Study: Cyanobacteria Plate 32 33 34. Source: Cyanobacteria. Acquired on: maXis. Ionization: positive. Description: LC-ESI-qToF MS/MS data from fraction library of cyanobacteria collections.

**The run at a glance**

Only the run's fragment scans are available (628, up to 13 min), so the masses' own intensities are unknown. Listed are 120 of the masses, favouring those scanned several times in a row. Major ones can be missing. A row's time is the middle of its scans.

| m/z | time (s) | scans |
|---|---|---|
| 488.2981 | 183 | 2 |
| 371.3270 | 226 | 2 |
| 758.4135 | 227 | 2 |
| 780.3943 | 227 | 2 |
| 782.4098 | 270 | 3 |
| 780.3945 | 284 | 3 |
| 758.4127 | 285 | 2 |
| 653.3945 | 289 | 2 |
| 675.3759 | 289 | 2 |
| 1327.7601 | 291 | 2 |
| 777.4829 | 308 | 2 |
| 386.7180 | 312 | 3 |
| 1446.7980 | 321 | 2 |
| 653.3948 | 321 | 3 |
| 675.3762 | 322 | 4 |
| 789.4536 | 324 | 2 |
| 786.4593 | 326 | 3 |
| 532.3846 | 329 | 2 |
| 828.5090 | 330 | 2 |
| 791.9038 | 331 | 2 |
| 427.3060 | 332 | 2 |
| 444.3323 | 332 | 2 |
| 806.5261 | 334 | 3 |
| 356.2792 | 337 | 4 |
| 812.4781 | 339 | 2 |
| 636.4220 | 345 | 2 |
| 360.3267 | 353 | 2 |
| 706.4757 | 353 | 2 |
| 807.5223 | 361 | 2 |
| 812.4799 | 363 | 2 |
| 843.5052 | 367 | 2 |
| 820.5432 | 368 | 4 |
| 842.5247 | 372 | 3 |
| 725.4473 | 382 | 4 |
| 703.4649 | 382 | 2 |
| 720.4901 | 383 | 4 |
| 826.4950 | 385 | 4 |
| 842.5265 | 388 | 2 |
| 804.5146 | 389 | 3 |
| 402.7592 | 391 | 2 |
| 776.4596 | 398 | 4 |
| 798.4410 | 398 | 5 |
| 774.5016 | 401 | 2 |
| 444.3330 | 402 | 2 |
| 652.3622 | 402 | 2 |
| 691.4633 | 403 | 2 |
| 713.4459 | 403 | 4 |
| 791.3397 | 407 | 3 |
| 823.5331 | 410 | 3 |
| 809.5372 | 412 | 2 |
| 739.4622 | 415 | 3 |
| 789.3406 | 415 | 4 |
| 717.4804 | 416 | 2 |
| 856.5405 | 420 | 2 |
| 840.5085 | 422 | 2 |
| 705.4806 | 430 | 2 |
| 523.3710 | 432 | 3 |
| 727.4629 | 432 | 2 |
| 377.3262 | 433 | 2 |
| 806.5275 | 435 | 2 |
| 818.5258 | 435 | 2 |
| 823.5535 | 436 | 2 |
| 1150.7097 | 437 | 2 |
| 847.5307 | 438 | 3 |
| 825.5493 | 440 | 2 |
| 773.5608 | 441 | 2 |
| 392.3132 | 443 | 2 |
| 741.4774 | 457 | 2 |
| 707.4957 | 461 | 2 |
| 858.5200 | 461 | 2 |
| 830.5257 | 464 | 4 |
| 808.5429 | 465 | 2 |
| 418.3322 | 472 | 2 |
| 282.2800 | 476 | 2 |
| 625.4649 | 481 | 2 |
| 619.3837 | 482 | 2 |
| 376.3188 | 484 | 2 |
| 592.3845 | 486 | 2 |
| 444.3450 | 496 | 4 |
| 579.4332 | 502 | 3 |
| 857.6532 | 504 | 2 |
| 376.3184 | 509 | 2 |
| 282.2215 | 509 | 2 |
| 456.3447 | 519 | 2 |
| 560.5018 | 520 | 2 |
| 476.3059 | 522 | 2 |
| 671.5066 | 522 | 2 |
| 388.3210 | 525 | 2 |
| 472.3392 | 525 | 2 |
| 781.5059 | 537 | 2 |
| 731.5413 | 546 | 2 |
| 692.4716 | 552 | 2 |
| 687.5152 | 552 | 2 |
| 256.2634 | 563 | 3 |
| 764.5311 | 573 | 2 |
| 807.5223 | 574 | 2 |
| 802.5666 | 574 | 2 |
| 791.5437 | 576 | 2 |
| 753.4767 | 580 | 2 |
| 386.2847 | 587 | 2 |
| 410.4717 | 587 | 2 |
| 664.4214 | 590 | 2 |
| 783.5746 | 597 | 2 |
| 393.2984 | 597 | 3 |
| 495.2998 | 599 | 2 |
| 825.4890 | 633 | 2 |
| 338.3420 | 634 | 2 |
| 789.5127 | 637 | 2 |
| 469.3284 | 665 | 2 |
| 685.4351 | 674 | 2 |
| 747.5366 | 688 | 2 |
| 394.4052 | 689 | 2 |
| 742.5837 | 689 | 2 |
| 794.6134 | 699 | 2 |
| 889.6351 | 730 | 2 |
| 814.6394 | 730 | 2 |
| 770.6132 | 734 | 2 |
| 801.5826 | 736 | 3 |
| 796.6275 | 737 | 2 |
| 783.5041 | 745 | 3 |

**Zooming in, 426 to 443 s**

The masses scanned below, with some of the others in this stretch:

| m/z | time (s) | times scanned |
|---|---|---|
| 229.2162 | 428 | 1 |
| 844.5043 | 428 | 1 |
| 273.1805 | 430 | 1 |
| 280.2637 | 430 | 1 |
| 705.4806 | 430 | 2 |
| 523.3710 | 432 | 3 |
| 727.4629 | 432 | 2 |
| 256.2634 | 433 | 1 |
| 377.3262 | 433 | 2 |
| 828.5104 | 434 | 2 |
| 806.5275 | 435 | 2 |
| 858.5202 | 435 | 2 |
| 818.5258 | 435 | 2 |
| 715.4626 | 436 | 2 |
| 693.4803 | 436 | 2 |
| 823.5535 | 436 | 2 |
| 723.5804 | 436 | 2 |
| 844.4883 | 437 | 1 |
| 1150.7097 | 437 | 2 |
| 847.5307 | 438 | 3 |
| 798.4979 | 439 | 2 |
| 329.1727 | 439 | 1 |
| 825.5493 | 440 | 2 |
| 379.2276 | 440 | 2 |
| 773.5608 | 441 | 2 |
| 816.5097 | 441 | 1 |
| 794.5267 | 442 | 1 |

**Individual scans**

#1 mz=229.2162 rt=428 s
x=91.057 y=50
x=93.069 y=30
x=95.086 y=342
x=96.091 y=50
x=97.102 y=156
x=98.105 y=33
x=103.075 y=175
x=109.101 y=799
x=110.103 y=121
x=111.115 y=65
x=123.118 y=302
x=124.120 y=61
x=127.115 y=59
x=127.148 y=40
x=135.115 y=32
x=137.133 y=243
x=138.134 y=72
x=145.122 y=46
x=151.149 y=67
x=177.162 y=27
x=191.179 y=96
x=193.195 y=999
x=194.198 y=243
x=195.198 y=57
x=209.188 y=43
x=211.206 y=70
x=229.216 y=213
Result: Ion C14H29O2+, likely [M+H]+ of C14H28O2; structure open. Estimated probability 0.97.
Assigned peaks:
- 229.216 C14H29O2+ (precursor)
- 211.206 C14H27O+ (loss of H2O)
- 193.195 C14H25+ (loss of 2 H2O)
- 151.149 C11H19+
- 145.122 C8H17O2+ (loss of C6H12)
- 127.148 C9H19+
- 123.118 C9H15+
- 109.101 C8H13+
- 103.075 C5H11O2+
- 97.102 C7H13+
- 95.086 C7H11+

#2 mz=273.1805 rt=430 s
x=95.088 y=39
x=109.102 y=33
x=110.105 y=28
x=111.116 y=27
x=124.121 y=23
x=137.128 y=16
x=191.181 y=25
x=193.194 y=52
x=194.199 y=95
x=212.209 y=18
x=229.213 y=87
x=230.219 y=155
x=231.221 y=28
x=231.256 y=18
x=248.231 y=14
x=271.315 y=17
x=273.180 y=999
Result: Elutes with scan 1, and together they fit one molecule, C14H28O2, as [M+H]+ there and [M+2Na-H]+ here. Going by this scan only: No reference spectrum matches. No formula scored well. Low-mass fragments fit 111.116 C8H15+, 109.102 C8H13+.

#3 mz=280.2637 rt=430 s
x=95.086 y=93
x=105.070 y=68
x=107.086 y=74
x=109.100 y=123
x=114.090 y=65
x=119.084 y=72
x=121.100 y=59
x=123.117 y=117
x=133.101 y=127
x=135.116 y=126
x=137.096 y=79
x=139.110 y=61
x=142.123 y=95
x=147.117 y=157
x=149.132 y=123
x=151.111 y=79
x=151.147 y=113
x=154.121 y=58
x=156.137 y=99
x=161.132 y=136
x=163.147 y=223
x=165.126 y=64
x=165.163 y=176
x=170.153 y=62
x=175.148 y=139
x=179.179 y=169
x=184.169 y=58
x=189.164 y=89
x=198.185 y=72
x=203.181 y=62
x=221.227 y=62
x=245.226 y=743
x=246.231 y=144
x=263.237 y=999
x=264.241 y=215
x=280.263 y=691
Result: Composition C18H34NO+; not identified further. Estimated probability 1.00.
Assigned peaks:
- 280.263 C18H34NO+ (precursor)
- 263.237 C18H31O+ (loss of NH3)
- 245.226 C18H29+ (loss of H2O + NH3)
- 221.227 C16H29+ (loss of C2H5NO)
- 203.181 C15H23+
- 198.185 C12H24NO+ (loss of C6H10)
- 184.169 C11H22NO+ (loss of C7H12)
- 179.179 C13H23+
- 165.163 C12H21+
- 154.121 C9H16NO+
- 151.111 C10H15O+
- 149.132 C11H17+
- 147.117 C11H15+
- 142.123 C8H16NO+
- 137.096 C9H13O+
- 135.116 C10H15+
- 133.101 C10H13+
- 123.117 C9H15+
- 121.100 C9H13+
- 119.084 C9H11+
- 114.090 C6H12NO+
- 109.100 C8H13+
- 107.086 C8H11+
- 105.070 C8H9+
- 95.086 C7H11+

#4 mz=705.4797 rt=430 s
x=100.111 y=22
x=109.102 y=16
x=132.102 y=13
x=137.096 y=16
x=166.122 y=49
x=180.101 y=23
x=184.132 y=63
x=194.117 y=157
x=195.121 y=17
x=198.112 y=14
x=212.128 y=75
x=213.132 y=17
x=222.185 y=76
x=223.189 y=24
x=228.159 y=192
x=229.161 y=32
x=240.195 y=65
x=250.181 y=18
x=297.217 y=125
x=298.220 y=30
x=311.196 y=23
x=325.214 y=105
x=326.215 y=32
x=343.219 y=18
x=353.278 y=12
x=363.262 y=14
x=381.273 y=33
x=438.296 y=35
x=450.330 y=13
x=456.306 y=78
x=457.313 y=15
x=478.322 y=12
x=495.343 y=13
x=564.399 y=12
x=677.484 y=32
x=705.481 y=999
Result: Ion C38H65N4O8+, likely [M+H]+ of C38H64N4O8; structure open. Estimated probability 0.99. Likely class: Peptidomimetics.
Assigned peaks:
- 705.481 C38H65N4O8+ (precursor)
- 677.484 C37H65N4O7+ (loss of CO)
- 564.399 C31H54N3O6+
- 495.343 C27H47N2O6+
- 457.313 C25H45O7+
- 456.306 C23H42N3O6+
- 438.296 C23H40N3O5+
- 343.219 C12H31N4O7+
- 325.214 C17H29N2O4+
- 311.196 C16H27N2O4+
- 297.217 C16H29N2O3+
- 250.181 C15H24NO2+
- 240.195 C14H26NO2+
- 228.159 C12H22NO3+
- 222.185 C14H24NO+
- 212.128 C11H18NO3+
- 198.112 C10H16NO3+
- 194.117 C11H16NO2+
- 184.132 C10H18NO2+
- 137.096 C9H13O+
- 132.102 C6H14NO2+
- 100.111 C6H14N+

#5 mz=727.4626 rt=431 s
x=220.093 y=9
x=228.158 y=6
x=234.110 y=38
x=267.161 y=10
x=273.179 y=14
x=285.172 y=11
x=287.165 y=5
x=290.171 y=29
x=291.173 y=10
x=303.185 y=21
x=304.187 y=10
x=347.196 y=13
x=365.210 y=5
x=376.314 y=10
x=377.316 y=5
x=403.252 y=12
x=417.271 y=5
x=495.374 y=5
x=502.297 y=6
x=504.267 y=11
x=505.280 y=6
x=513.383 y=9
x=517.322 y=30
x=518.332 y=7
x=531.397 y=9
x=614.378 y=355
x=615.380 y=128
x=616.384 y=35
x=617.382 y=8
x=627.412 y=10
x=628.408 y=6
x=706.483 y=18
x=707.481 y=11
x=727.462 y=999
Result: Appears at about the same time as scan 4, and the two masses fit one molecule, C38H64N4O8, as [M+H]+ there and [M+Na]+ here. That would make the ion C38H64N4NaO8+.
Chance of each structure for C38H64N4O8 [M+Na]+:
- C=CCCCCC1OC(=O)C(C(C)C)N(C)C(=O)C2CCCN2C(=O)C(C(C)CC)OC(=O)C(C(C)C)N(C)C(=O)C(C(C)C)NC(=O)C1C (in silico), p=0.11
- something else, p=0.89
Assigned peaks:
- 727.462 C38H64N4NaO8+ (precursor)
- 303.185 C21H23N2+

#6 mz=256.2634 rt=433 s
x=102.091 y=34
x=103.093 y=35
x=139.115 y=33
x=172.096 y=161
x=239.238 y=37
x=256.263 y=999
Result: Ion C16H34NO+, likely [M+H]+ of C16H33NO; structure open.

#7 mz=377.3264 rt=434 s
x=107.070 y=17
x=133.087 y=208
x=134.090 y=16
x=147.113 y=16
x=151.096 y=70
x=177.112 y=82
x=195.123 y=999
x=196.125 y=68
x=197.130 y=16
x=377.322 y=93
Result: Tentatively 2-[2-[2-(2-tridecoxyethoxy)ethoxy]ethoxy]ethanol, CCCCCCCCCCCCCOCCOCCOCCOCCO or a related isomer (C21H44O5, [M+H]+). Estimated probability 0.57. Likely class: Organooxygen compounds.
Assigned peaks:
- 377.322 C21H45O5+ (precursor)
- 195.123 C8H19O5+
- 151.096 C6H15O4+

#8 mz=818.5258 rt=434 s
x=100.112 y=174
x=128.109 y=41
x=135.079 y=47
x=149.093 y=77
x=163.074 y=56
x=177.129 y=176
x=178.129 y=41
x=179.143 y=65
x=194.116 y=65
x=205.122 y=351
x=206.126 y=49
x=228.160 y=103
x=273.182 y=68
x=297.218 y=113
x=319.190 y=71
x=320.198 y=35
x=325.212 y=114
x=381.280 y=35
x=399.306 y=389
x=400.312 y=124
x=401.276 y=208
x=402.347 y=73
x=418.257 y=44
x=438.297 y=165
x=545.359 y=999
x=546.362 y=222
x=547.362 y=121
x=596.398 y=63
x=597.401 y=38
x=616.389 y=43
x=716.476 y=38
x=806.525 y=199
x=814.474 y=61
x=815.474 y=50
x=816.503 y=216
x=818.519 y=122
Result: Best ion formula, uncertain: C42H76NO14+. Estimated probability 0.63.
Assigned peaks:
- 818.519 C42H76NO14+ (precursor)
- 616.389 C28H58NO13+
- 596.398 C29H58NO11+
- 545.359 C28H51NO9+•
- 418.257 C24H36NO5+
- 399.306 C30H39+
- 319.190 C19H27O4+
- 228.160 C12H22NO3+
- 205.122 C13H17O2+
- 179.143 C12H19O+
- 163.074 C10H11O2+
- 100.112 C6H14N+

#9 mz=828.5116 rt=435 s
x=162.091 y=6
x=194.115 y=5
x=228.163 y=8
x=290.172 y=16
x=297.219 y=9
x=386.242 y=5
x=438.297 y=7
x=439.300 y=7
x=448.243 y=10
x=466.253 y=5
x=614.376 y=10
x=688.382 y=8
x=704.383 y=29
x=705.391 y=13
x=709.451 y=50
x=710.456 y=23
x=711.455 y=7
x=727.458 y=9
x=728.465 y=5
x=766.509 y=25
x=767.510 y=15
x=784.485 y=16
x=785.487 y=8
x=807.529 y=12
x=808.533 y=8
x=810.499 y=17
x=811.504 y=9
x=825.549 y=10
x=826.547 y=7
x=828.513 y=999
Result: Ion C42H71N5NaO10+, likely [M+Na]+ of C42H71N5O10; structure open. Estimated probability 0.81. Likely class: Peptidomimetics. Another ion of the same compound would help confirm this.
Assigned peaks:
- 828.513 C42H71N5NaO10+ (precursor)
- 811.504 C42H70N5NaO9+•
- 810.499 C42H69N5NaO9+ (loss of H2O)
- 766.509 C41H69N5NaO7+ (loss of CH2O3)
- 727.458 C38H64N4NaO8+
- 228.163 C15H20N2+•
- 194.115 C9H17NNaO2+
- 162.091 C10H12NO+

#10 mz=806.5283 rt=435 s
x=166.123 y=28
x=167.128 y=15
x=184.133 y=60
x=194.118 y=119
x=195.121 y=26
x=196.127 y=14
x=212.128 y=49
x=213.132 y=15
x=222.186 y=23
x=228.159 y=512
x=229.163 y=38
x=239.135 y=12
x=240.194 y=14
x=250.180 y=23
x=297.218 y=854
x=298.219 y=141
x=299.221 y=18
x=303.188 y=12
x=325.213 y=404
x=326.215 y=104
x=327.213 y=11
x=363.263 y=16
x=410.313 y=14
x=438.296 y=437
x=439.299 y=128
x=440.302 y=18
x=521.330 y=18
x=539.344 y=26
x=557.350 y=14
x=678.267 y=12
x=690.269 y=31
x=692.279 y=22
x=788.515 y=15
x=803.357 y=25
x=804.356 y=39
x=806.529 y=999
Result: Comes out with scan 9, and the two masses fit one molecule, C42H71N5O10, as [M+Na]+ there and [M+H]+ here. The ion is then C42H72N5O10+.
Assigned peaks:
- 806.529 C42H72N5O10+ (precursor)
- 438.296 C23H40N3O5+
- 325.213 C17H29N2O4+
- 297.218 C16H29N2O3+
- 228.159 C12H22NO3+
- 212.128 C11H18NO3+
- 194.118 C11H16NO2+
- 184.133 C10H18NO2+

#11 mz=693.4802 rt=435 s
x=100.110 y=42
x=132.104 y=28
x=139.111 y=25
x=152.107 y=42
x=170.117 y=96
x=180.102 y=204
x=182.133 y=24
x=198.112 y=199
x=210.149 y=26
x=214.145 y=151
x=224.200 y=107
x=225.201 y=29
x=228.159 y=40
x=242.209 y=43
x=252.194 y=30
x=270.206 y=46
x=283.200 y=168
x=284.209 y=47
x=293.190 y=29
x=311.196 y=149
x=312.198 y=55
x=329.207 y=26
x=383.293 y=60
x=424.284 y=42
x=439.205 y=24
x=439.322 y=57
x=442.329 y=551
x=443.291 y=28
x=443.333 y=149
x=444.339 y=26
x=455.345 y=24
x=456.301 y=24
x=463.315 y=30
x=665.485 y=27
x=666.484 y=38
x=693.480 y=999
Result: Ion C37H65N4O8+, likely [M+H]+ of C37H64N4O8; structure open. Estimated probability 0.96. Likely class: Peptidomimetics.
Assigned peaks:
- 693.480 C37H65N4O8+ (precursor)
- 665.485 C36H65N4O7+ (loss of CO)
- 443.291 C26H39N2O4+
- 439.322 C29H43O3+
- 439.205 C21H31N2O8+
- 383.293 C26H39O2+
- 329.207 C16H29N2O5+
- 311.196 C16H27N2O4+
- 293.190 C21H25O+
- 283.200 C15H27N2O3+
- 270.206 C15H28NO3+
- 228.159 C12H22NO3+
- 224.200 C14H26NO+
- 214.145 C11H20NO3+
- 210.149 C12H20NO2+
- 198.112 C10H16NO3+
- 180.102 C10H14NO2+
- 170.117 C9H16NO2+
- 152.107 C9H14NO+
- 139.111 C9H15O+

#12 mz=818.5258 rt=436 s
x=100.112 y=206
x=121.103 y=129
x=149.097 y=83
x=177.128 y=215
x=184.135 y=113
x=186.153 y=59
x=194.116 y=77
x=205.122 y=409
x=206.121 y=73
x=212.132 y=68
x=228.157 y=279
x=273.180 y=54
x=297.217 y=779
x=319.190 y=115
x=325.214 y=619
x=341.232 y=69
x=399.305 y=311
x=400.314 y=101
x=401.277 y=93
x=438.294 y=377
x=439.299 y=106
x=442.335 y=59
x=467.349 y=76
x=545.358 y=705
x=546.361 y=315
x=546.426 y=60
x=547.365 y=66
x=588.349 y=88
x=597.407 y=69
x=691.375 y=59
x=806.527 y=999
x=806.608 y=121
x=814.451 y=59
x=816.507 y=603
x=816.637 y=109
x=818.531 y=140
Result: Best ion formula, uncertain: C42H76NO14+. Estimated probability 0.63.
Assigned peaks:
- 818.531 C42H76NO14+ (precursor)
- 545.358 C28H51NO9+•
- 438.294 C32H38O+•
- 400.314 C30H40+•
- 399.305 C30H39+
- 341.232 C19H33O5+
- 319.190 C19H27O4+
- 205.122 C13H17O2+
- 194.116 C11H16NO2+
- 177.128 C12H17O+
- 149.097 C10H13O+
- 100.112 C6H14N+

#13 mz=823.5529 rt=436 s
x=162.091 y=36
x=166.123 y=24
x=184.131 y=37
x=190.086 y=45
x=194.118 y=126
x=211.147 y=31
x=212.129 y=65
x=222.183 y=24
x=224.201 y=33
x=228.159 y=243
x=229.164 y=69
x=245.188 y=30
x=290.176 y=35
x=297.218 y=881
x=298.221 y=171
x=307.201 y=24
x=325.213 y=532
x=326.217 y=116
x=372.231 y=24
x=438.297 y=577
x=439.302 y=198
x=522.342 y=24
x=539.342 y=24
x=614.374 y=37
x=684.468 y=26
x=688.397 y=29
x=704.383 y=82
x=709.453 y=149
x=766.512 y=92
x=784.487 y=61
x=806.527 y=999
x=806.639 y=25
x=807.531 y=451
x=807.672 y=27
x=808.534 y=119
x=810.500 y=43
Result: Comes out with scan 9, and the two masses fit one molecule, C42H71N5O10, as [M+Na]+ there and [M+NH4]+ here. So this ion is probably C42H75N6O10+.
Assigned peaks:
- 806.527 C42H72N5O10+ (loss of NH3)
- 297.218 C16H29N2O3+
- 228.159 C12H22NO3+
- 212.129 C11H18NO3+
- 194.118 C11H16NO2+
- 190.086 C11H12NO2+

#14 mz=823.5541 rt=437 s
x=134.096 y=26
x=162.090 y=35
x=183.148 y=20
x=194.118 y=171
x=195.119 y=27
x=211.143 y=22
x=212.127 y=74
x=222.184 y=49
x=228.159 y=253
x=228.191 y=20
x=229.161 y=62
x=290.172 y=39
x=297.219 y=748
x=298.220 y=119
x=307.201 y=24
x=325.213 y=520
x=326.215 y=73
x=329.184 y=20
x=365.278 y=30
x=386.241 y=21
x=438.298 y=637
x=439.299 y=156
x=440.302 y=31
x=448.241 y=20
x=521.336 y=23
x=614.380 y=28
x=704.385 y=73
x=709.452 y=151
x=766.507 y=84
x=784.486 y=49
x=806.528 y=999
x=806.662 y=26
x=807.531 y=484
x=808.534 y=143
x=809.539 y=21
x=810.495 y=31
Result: Elutes with scan 9, and the two masses fit one molecule, C42H71N5O10, as [M+Na]+ there and [M+NH4]+ here. That would make the ion C42H75N6O10+.
Assigned peaks:
- 806.528 C42H72N5O10+ (loss of NH3)
- 297.219 C16H29N2O3+
- 228.159 C12H22NO3+
- 222.184 C14H24NO+
- 212.127 C11H18NO3+
- 194.118 C11H16NO2+

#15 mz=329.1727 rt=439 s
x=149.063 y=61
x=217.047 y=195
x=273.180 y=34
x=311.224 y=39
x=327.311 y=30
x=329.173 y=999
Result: Composition C18H26NaO4+; not identified further. Estimated probability 0.96.
Chance of each structure for C18H26O4 [M+Na]+:
- Ethyl decyl phthalate, CCCCCCCCOC(=O)c1ccccc1C(=O)OCC, p=0.12
- something else, p=0.88
Assigned peaks:
- 329.173 C18H26NaO4+ (precursor)
- 217.047 C10H10NaO4+

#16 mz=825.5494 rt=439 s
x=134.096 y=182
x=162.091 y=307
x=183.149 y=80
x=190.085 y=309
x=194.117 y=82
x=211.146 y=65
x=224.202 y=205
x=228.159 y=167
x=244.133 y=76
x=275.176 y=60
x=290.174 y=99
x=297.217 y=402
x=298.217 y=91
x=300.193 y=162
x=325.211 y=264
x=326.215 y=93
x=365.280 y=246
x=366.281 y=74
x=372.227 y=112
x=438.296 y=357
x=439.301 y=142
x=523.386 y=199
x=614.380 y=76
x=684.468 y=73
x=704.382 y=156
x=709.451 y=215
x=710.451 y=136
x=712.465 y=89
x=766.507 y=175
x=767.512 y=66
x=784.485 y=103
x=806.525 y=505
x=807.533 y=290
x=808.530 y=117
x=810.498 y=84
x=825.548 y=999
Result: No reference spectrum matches. No formula scored well. Low-mass fragments fit 134.096 C9H12N+.

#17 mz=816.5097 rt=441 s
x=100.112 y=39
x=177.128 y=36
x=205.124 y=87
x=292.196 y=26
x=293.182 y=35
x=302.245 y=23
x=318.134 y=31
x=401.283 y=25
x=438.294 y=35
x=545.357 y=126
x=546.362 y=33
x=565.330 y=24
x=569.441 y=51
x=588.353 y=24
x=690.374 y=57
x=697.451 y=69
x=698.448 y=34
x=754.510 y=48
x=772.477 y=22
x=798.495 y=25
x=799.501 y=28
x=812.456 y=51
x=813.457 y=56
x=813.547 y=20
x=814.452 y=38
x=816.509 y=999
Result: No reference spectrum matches. No formula scored well. Neutral losses: H2O to 798.495. Low-mass fragments fit 100.112 C6H14N+.

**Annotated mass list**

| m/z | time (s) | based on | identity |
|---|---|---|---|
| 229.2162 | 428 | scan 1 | probably C14H28O2 [M+H]+ |
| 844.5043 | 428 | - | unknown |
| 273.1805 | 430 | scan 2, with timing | probably [M+2Na-H]+ of the molecule that gives 229.2162 (C14H28O2) |
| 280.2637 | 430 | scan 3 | C18H34NO+ |
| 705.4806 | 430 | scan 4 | probably C38H64N4O8 [M+H]+ |
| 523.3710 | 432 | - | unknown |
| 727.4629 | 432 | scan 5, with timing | probably [M+Na]+ of the molecule that gives 705.4806 (C38H64N4O8) |
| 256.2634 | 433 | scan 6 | probably C16H33NO [M+H]+ |
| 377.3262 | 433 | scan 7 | tentatively 2-[2-[2-(2-tridecoxyethoxy)ethoxy]ethoxy]ethanol or an isomer, C21H44O5 [M+H]+, usually a lab contaminant |
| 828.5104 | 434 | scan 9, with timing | probably [M+Na]+ of the molecule that gives 806.5275 (C42H71N5O10) |
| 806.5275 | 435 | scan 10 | probably C42H71N5O10 [M+H]+ |
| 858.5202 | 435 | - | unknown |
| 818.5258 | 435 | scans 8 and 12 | tentatively C42H76NO14+ |
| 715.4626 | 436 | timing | probably [M+Na]+ of the molecule that gives 693.4803 (C37H64N4O8) |
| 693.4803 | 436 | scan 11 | probably C37H64N4O8 [M+H]+ |
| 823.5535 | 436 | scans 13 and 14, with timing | probably [M+NH4]+ of the molecule that gives 806.5275 (C42H71N5O10) |
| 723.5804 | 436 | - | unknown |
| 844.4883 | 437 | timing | probably [M+K]+ of the molecule that gives 806.5275 (C42H71N5O10) |
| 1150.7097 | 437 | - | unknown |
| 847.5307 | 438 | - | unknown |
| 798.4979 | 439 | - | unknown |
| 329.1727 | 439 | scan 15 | C18H26NaO4+ |
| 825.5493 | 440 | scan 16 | unknown |
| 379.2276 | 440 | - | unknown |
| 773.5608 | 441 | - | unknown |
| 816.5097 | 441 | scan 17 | unknown |
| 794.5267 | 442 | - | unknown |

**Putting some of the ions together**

- At 428 s, 2 masses probably come from one molecule, C14H28O2: 229.2162 [M+H]+ and 273.1805 [M+2Na-H]+.
- At 430 s, 2 masses probably come from one molecule, C38H64N4O8: 705.4806 [M+H]+ and 727.4629 [M+Na]+.
- At 435 s, 4 masses probably come from one molecule, C42H71N5O10: 806.5275 [M+H]+, 828.5104 [M+Na]+, 823.5535 [M+NH4]+ and 844.4883 [M+K]+.
- At 436 s, 2 masses probably come from one molecule, C37H64N4O8: 693.4803 [M+H]+ and 715.4626 [M+Na]+.